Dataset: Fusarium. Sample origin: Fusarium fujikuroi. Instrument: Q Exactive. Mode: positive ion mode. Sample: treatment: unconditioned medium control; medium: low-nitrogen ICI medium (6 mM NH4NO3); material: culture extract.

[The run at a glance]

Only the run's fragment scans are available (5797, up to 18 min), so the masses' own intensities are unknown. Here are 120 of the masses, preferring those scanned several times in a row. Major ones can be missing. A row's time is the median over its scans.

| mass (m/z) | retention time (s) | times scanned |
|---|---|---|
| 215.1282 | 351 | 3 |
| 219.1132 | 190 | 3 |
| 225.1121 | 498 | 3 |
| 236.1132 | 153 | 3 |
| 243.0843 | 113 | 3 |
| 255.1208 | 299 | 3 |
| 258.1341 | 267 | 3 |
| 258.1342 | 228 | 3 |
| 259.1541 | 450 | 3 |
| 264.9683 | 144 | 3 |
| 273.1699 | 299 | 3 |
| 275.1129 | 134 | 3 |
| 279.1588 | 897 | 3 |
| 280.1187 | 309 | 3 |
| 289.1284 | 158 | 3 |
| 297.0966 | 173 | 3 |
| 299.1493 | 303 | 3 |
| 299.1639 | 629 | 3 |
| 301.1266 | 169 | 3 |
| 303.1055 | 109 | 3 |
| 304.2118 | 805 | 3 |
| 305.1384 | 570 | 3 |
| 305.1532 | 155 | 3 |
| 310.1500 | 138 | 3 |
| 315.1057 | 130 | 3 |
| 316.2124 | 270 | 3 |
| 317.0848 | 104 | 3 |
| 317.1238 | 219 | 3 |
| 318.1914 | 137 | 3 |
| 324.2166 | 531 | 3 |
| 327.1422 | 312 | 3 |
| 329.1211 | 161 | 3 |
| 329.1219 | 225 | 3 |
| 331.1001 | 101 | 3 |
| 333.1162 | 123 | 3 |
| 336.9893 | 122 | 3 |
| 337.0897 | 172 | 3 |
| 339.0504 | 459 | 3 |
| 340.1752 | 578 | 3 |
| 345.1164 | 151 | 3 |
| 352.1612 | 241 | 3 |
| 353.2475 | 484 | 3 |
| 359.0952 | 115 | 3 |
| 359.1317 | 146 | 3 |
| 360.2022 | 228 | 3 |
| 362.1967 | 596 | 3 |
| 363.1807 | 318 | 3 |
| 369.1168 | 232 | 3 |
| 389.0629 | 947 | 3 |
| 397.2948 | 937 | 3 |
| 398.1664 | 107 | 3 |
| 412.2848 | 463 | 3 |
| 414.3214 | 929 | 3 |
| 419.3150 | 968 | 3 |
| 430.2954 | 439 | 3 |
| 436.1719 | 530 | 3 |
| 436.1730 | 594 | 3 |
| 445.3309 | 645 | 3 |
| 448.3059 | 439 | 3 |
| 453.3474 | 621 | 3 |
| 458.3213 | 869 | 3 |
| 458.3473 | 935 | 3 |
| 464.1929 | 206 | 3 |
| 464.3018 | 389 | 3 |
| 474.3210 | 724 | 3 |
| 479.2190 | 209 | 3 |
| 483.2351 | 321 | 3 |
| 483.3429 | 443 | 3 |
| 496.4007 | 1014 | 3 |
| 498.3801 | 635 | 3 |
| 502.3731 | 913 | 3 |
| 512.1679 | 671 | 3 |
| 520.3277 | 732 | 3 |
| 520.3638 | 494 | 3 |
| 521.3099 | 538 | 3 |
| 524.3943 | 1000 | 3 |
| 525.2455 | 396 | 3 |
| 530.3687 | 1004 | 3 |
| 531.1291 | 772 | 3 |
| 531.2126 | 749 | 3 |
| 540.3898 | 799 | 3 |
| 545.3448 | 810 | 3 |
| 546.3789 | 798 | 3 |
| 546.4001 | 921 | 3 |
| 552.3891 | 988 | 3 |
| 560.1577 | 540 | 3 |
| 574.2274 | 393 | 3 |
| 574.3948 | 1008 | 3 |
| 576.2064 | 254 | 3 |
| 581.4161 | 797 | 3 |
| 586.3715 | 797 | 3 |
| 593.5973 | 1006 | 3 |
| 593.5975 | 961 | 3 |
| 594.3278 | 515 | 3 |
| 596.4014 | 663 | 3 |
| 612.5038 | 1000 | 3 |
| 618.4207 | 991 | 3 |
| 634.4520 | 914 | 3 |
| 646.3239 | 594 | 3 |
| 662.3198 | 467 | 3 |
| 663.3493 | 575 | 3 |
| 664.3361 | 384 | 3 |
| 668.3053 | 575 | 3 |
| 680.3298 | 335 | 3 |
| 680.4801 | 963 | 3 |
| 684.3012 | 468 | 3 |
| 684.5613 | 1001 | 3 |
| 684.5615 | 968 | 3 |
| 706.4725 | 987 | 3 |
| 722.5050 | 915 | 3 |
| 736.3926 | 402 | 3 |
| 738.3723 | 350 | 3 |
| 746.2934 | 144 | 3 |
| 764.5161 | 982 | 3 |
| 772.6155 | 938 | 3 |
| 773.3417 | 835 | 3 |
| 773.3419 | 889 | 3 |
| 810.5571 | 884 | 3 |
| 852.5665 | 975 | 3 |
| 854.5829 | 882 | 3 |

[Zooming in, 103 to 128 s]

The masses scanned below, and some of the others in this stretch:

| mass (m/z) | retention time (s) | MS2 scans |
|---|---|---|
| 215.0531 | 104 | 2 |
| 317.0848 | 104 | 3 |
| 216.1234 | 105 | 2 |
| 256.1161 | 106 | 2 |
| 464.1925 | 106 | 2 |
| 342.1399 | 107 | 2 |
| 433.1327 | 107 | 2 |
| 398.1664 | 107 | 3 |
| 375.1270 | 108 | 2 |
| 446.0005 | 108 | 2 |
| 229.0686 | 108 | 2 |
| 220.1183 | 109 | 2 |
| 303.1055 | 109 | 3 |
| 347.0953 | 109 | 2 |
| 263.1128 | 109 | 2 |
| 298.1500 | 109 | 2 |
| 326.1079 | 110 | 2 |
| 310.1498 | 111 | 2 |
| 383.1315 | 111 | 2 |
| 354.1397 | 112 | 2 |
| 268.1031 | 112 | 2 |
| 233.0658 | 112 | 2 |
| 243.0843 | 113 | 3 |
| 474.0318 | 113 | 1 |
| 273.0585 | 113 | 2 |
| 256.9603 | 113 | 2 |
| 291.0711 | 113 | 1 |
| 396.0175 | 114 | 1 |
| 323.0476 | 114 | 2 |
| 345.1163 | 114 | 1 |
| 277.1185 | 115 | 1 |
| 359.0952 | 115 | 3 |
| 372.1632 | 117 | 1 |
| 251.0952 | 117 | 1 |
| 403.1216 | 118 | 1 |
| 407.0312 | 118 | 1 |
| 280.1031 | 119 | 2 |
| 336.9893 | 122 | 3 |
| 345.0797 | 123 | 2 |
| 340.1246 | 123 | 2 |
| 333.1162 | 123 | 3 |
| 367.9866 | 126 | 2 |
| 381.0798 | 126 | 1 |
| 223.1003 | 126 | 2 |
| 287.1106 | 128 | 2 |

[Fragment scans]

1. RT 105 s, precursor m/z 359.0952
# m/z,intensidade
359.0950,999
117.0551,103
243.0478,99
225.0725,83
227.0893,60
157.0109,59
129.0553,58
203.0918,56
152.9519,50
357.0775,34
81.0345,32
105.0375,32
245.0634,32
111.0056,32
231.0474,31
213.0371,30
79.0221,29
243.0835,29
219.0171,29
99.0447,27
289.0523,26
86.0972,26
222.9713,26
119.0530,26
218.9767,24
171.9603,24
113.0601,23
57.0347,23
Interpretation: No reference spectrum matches. No formula scored well. Neutral losses: C6H10O4 to 213.0371. By mass alone: 129.0553 C6H9O3+, 117.0551 C5H9O3+, 99.0447 C5H7O2+, 86.0972 C5H12N+, 81.0345 C5H5O+, 57.0347 C3H5O+. Commonly read as 86.0972 (leucine or isoleucine immonium), though other structures fit.

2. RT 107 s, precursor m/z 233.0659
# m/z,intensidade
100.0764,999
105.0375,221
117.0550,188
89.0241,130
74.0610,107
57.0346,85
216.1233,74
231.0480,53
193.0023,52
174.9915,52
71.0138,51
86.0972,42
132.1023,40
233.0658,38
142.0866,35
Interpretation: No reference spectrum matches. No formula scored well. By mass alone: 117.0550 C5H9O3+, 89.0241 C3H5O3+, 74.0610 C3H8NO+, 71.0138 C3H3O2+, 57.0346 C3H5O+.

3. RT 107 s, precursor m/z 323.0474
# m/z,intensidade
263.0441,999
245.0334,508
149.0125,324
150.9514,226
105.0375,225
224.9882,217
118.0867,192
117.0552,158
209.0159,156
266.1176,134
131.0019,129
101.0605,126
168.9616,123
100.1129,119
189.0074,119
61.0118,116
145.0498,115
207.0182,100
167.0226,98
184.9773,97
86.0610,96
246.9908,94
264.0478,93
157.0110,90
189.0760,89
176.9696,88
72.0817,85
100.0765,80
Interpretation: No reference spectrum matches. No formula scored well. By mass alone: 118.0867 C5H12NO2+, 117.0552 C5H9O3+, 101.0605 C5H9O2+, 100.1129 C6H14N+, 100.0765 C5H10NO+, 86.0610 C4H8NO+, 72.0817 C4H10N+.

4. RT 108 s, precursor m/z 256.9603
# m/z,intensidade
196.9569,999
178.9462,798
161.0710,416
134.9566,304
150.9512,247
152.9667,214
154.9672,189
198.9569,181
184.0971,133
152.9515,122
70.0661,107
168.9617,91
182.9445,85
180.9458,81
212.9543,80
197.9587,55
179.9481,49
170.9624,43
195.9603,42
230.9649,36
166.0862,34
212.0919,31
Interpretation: Likely inorganic or metal-containing ion. Confidence 0.80.

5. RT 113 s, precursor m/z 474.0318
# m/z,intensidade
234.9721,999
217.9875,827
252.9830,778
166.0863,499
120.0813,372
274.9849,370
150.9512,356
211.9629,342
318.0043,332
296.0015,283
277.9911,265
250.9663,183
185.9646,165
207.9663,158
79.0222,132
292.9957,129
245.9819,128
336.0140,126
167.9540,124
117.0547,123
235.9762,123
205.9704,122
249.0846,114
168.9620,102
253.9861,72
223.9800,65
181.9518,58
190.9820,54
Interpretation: Likely inorganic or metal-containing ion. Confidence 0.80.

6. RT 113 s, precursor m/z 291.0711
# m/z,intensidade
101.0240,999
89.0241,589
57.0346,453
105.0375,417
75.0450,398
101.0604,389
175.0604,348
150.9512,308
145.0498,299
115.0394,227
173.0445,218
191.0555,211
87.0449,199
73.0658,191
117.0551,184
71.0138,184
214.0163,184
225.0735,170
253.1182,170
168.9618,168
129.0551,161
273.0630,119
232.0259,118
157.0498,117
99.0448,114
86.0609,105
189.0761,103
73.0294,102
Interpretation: Tentative composition C11H15O9+. Confidence 0.79.
Fragment ions:
m/z 273.0630 C11H13O8+ (H2O lost)
m/z 191.0555 C7H11O6+ (C4H4O3 lost)
m/z 189.0761 C8H13O5+ (C3H2O4 lost)
m/z 175.0604 C7H11O5+ (C4H4O4 lost)
m/z 173.0445 C7H9O5+ (C4H6O4 lost)
m/z 157.0498 C7H9O4+ (C4H6O5 lost)
m/z 145.0498 C6H9O4+ (C5H6O5 lost)
m/z 129.0551 C6H9O3+ (C5H6O6 lost)
m/z 117.0551 C5H9O3+ (C6H6O6 lost)
m/z 115.0394 C5H7O3+ (C6H8O6 lost)
m/z 101.0604 C5H9O2+ (C6H6O7 lost)
m/z 101.0240 C4H5O3+ (C7H10O6 lost)
m/z 99.0448 C5H7O2+ (C6H8O7 lost)
m/z 89.0241 C3H5O3+
m/z 87.0449 C4H7O2+
m/z 75.0450 C3H7O2+
m/z 73.0658 C4H9O+
m/z 73.0294 C3H5O2+
m/z 71.0138 C3H3O2+
m/z 57.0346 C3H5O+

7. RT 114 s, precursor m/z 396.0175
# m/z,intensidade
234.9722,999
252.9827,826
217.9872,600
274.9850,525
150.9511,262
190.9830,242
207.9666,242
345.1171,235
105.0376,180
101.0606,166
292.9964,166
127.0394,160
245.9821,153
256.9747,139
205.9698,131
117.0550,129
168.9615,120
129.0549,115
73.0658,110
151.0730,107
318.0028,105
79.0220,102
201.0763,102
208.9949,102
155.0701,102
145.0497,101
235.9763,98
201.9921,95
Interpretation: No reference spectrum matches. No formula scored well. By mass alone: 117.0550 C5H9O3+, 101.0606 C5H9O2+, 73.0658 C4H9O+.

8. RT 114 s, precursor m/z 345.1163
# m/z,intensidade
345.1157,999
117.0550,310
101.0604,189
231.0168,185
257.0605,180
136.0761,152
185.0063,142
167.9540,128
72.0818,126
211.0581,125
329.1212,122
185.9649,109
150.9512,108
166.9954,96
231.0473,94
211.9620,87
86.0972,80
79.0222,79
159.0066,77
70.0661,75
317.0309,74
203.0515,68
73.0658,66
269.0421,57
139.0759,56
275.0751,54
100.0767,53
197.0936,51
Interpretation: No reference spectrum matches. No formula scored well. By mass alone: 117.0550 C5H9O3+, 101.0604 C5H9O2+, 100.0767 C5H10NO+, 86.0972 C5H12N+, 73.0658 C4H9O+, 72.0818 C4H10N+, 70.0661 C4H8N+. Commonly read as 86.0972 (leucine or isoleucine immonium), 70.0661 (proline immonium), though other structures fit.

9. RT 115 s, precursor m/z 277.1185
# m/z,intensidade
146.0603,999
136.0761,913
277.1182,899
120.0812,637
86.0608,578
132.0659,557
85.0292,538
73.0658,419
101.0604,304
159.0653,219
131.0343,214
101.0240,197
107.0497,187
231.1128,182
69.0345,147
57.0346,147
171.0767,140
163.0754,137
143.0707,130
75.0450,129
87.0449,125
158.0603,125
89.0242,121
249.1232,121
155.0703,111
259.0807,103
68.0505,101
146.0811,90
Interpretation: Tentatively cyclo(3-Hydroxy-Pro-Tyr), O=C1NC(Cc2ccc(O)cc2)C(=O)N2CC(O)CC12 or a related isomer (C14H16N2O4, [M+H]+). Confidence 0.50. Class: Carboxylic acids and derivatives.
Fragment ions:
m/z 249.1232 C13H17N2O3+ (CO lost)
m/z 231.1128 C13H15N2O2+ (CH2O2 lost)
m/z 171.0767 C7H11N2O3+ (C7H6O lost)
m/z 163.0754 C10H11O2+ (C4H6N2O2 lost)
m/z 159.0653 C7H11O4+ (C7H6N2 lost)
m/z 158.0603 C10H8NO+ (C4H9NO3 lost)
m/z 155.0703 C8H11O3+ (C6H6N2O lost)
m/z 146.0811 C6H12NO3+ (C8H5NO lost)
m/z 146.0603 C9H8NO+ (C5H9NO3 lost)
m/z 143.0707 C7H11O3+ (C7H6N2O lost)
m/z 136.0761 C8H10NO+ (C6H7NO3 lost)
m/z 132.0659 C5H10NO3+ (C9H7NO lost)
m/z 131.0343 C5H7O4+ (C9H10N2 lost)
m/z 120.0812 C8H10N+ (C6H7NO4 lost)
m/z 107.0497 C7H7O+ (C7H10N2O3 lost)
m/z 101.0604 C5H9O2+ (C9H8N2O2 lost)
m/z 101.0240 C4H5O3+ (C10H12N2O lost)
m/z 89.0242 C3H5O3+ (C11H12N2O lost)
m/z 87.0449 C4H7O2+ (C10H10N2O2 lost)
m/z 86.0608 C4H8NO+ (C10H9NO3 lost)
m/z 85.0292 C4H5O2+ (C10H12N2O2 lost)
m/z 75.0450 C3H7O2+
m/z 73.0658 C4H9O+
m/z 69.0345 C4H5O+
m/z 68.0505 C4H6N+
m/z 57.0346 C3H5O+
Structure candidates for C14H16N2O4 [M+H]+, most likely first:
0.10 cyclo(3-Hydroxy-Pro-Tyr), O=C1NC(Cc2ccc(O)cc2)C(=O)N2CC(O)CC12
0.90 none of these

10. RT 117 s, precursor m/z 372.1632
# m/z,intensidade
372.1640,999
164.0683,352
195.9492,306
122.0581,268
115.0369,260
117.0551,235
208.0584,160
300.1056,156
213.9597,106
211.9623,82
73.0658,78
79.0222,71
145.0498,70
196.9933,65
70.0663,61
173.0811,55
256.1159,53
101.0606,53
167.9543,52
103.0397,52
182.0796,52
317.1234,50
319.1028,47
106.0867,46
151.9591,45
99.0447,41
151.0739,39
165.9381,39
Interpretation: Tentative composition C17H26NO8+. The call may need more than this one scan. Confidence 0.59.
Fragment ions:
m/z 372.1640 precursor
m/z 317.1234 C14H21O8+ (C3H5N lost)
m/z 173.0811 C8H13O4+ (C9H13NO4 lost)
m/z 145.0498 C6H9O4+
m/z 117.0551 C5H9O3+
m/z 103.0397 C4H7O3+
m/z 101.0606 C5H9O2+
m/z 99.0447 C5H7O2+
m/z 73.0658 C4H9O+

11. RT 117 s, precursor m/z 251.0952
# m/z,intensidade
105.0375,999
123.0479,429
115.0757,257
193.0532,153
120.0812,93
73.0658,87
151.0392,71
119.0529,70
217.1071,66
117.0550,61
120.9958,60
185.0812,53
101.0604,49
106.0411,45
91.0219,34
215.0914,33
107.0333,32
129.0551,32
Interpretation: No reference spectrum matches. Tentative formulas, best first: C10H19O5S+ 0.65. The first would be C10H18O5S as [M+H]+. If C10H19O5S+: assigned product ions: 217.1071 C10H17O5+, 193.0532 C7H13O4S+, 185.0812 C9H13O4+, 151.0392 C8H7O3+, 123.0479 C4H11O2S+, 120.9958 C3H5O3S+, 119.0529 C5H11OS+, 117.0550 C5H9O3+, 115.0757 C6H11O2+, 105.0375 C4H9OS+, 101.0604 C5H9O2+, 73.0658 C4H9O+. Neutral losses: C6H10O4 to 105.0375.

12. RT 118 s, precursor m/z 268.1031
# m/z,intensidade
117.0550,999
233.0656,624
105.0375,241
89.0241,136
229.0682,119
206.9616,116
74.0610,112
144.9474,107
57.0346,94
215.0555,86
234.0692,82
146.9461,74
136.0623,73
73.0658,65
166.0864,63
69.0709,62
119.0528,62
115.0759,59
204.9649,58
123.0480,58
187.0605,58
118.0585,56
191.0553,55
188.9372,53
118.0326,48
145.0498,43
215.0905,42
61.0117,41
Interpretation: Tentative composition C9H18NO8+. The call may need more than this one scan. Confidence 0.80.
Fragment ions:
m/z 233.0656 C9H13O7+ (H2O + NH3 lost)
m/z 215.0555 C9H11O6+ (2 H2O + NH3 lost)
m/z 191.0553 C7H11O6+ (C2H7NO2 lost)
m/z 187.0605 C8H11O5+
m/z 145.0498 C6H9O4+ (C3H9NO4 lost)
m/z 117.0550 C5H9O3+ (C4H9NO5 lost)
m/z 115.0759 C6H11O2+ (C3H7NO6 lost)
m/z 89.0241 C3H5O3+ (C6H13NO5 lost)
m/z 73.0658 C4H9O+ (C5H9NO7 lost)
m/z 69.0709 C5H9+ (C4H9NO8 lost)
m/z 57.0346 C3H5O+

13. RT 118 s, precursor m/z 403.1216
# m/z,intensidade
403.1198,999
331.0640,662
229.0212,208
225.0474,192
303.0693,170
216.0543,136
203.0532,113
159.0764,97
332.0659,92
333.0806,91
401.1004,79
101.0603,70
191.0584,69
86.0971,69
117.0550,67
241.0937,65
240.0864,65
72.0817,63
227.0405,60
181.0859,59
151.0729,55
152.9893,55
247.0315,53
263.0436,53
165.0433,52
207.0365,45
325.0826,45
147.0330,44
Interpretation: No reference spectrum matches. No formula scored well. By mass alone: 159.0764 C6H11N2O3+, 117.0550 C5H9O3+, 101.0603 C5H9O2+, 86.0971 C5H12N+, 72.0817 C4H10N+.

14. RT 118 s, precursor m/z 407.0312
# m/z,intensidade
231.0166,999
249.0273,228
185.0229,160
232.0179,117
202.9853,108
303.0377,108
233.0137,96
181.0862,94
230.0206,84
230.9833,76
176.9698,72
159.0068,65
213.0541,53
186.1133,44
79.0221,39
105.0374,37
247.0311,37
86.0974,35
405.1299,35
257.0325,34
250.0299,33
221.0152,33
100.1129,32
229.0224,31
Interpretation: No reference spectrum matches. Tentative formulas, best first: C14H16ClN2O8S+ 0.17.

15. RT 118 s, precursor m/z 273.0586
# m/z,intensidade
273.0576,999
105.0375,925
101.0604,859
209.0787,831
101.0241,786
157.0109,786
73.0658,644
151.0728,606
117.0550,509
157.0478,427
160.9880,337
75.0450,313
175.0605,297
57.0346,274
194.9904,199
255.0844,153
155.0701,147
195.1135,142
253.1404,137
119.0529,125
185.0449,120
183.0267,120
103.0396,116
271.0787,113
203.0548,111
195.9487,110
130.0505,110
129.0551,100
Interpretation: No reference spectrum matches. No formula scored well. By mass alone: 130.0505 C5H8NO3+, 117.0550 C5H9O3+, 103.0396 C4H7O3+, 101.0604 C5H9O2+, 101.0241 C4H5O3+, 75.0450 C3H7O2+, 73.0658 C4H9O+, 57.0346 C3H5O+.

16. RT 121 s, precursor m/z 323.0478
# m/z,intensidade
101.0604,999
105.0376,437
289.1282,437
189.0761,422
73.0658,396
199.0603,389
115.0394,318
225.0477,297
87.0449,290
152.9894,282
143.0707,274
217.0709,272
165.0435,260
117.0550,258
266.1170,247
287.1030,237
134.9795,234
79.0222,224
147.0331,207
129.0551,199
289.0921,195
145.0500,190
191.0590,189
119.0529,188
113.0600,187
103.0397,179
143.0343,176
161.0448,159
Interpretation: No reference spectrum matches. No formula scored well. By mass alone: 117.0550 C5H9O3+, 115.0394 C5H7O3+, 103.0397 C4H7O3+, 101.0604 C5H9O2+, 87.0449 C4H7O2+, 73.0658 C4H9O+.

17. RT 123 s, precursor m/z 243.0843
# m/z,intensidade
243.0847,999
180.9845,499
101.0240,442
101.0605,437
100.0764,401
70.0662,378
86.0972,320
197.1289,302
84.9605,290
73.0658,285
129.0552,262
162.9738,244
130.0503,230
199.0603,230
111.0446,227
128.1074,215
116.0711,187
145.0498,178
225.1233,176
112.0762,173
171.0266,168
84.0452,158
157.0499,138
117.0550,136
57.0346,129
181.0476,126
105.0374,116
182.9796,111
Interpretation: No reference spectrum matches. No formula scored well. By mass alone: 117.0550 C5H9O3+, 101.0605 C5H9O2+, 101.0240 C4H5O3+, 100.0764 C5H10NO+, 84.0452 C4H6NO+, 73.0658 C4H9O+, 57.0346 C3H5O+. Commonly read as 84.0452 (glutamate or glutamine fragment), though other structures fit.

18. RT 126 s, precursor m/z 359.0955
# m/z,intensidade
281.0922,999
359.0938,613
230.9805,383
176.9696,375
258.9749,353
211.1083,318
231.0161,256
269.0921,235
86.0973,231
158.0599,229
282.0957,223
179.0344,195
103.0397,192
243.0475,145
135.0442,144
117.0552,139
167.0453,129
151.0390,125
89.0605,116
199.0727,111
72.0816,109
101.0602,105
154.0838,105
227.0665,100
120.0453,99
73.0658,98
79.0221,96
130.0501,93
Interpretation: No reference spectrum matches. No formula scored well. Neutral losses: C6H12O6 to 179.0344. By mass alone: 130.0501 C5H8NO3+, 117.0552 C5H9O3+, 103.0397 C4H7O3+, 101.0602 C5H9O2+, 89.0605 C4H9O2+, 86.0973 C5H12N+, 73.0658 C4H9O+, 72.0816 C4H10N+. Commonly read as 86.0973 (leucine or isoleucine immonium), though other structures fit.

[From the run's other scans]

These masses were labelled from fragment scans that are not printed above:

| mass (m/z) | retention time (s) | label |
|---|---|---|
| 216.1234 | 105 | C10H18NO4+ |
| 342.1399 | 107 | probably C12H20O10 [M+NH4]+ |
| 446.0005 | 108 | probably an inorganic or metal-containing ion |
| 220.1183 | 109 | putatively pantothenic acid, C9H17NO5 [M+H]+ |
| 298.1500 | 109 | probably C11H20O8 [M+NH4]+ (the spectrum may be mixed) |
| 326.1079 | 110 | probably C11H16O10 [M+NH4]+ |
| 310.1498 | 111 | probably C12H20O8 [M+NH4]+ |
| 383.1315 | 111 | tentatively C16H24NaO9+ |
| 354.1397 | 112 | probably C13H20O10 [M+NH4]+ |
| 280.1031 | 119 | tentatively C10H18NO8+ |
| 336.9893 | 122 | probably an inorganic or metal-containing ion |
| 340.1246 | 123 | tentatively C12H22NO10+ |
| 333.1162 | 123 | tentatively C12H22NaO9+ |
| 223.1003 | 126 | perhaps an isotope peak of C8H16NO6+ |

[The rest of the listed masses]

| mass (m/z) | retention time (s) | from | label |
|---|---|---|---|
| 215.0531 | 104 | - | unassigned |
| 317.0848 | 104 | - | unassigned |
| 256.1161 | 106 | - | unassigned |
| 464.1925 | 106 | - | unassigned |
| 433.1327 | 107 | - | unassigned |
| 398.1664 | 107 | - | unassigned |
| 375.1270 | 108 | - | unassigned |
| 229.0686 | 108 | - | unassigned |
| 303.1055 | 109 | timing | probably [M+Na]+ of the molecule that gives 298.1500 (C11H20O8) |
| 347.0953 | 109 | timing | probably [M+Na]+ of the molecule that gives 342.1399 (C12H20O10) |
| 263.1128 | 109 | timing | probably [M+H-H2O]+ of the molecule that gives 298.1500 (C11H20O8) |
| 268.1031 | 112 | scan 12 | tentatively C9H18NO8+ |
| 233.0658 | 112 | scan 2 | unassigned |
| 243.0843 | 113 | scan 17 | unassigned |
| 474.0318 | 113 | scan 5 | probably an inorganic or metal-containing ion |
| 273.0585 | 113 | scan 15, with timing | probably [M+H-2H2O]+ of the molecule that gives 326.1079 (C11H16O10) |
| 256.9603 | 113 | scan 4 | probably an inorganic or metal-containing ion |
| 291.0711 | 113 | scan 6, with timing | probably [M+H-H2O]+ of the molecule that gives 326.1079 (C11H16O10) |
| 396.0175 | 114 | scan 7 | unassigned |
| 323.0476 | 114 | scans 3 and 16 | unassigned |
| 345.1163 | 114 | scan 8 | unassigned |
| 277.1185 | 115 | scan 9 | tentatively cyclo(3-Hydroxy-Pro-Tyr) or an isomer, C14H16N2O4 [M+H]+ |
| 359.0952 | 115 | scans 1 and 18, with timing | probably [M+Na]+ of the molecule that gives 354.1397 (C13H20O10) |
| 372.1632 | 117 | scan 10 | tentatively C17H26NO8+ |
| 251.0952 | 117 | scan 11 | unassigned |
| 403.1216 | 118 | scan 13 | unassigned |
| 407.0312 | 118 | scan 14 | unassigned |
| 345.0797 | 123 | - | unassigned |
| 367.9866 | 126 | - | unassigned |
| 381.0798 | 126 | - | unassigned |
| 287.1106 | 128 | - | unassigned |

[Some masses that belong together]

- At 107 s, 2 masses probably come from one molecule, C12H20O10: 342.1399 [M+NH4]+ and 347.0953 [M+Na]+.
- At 109 s, 3 masses probably come from one molecule, C11H20O8: 298.1500 [M+NH4]+, 303.1055 [M+Na]+ and 263.1128 [M+H-H2O]+.
- At 110 s, 3 masses probably come from one molecule, C11H16O10: 326.1079 [M+NH4]+, 291.0711 [M+H-H2O]+ and 273.0585 [M+H-2H2O]+.
- At 112 s, 2 masses probably come from one molecule, C13H20O10: 354.1397 [M+NH4]+ and 359.0952 [M+Na]+.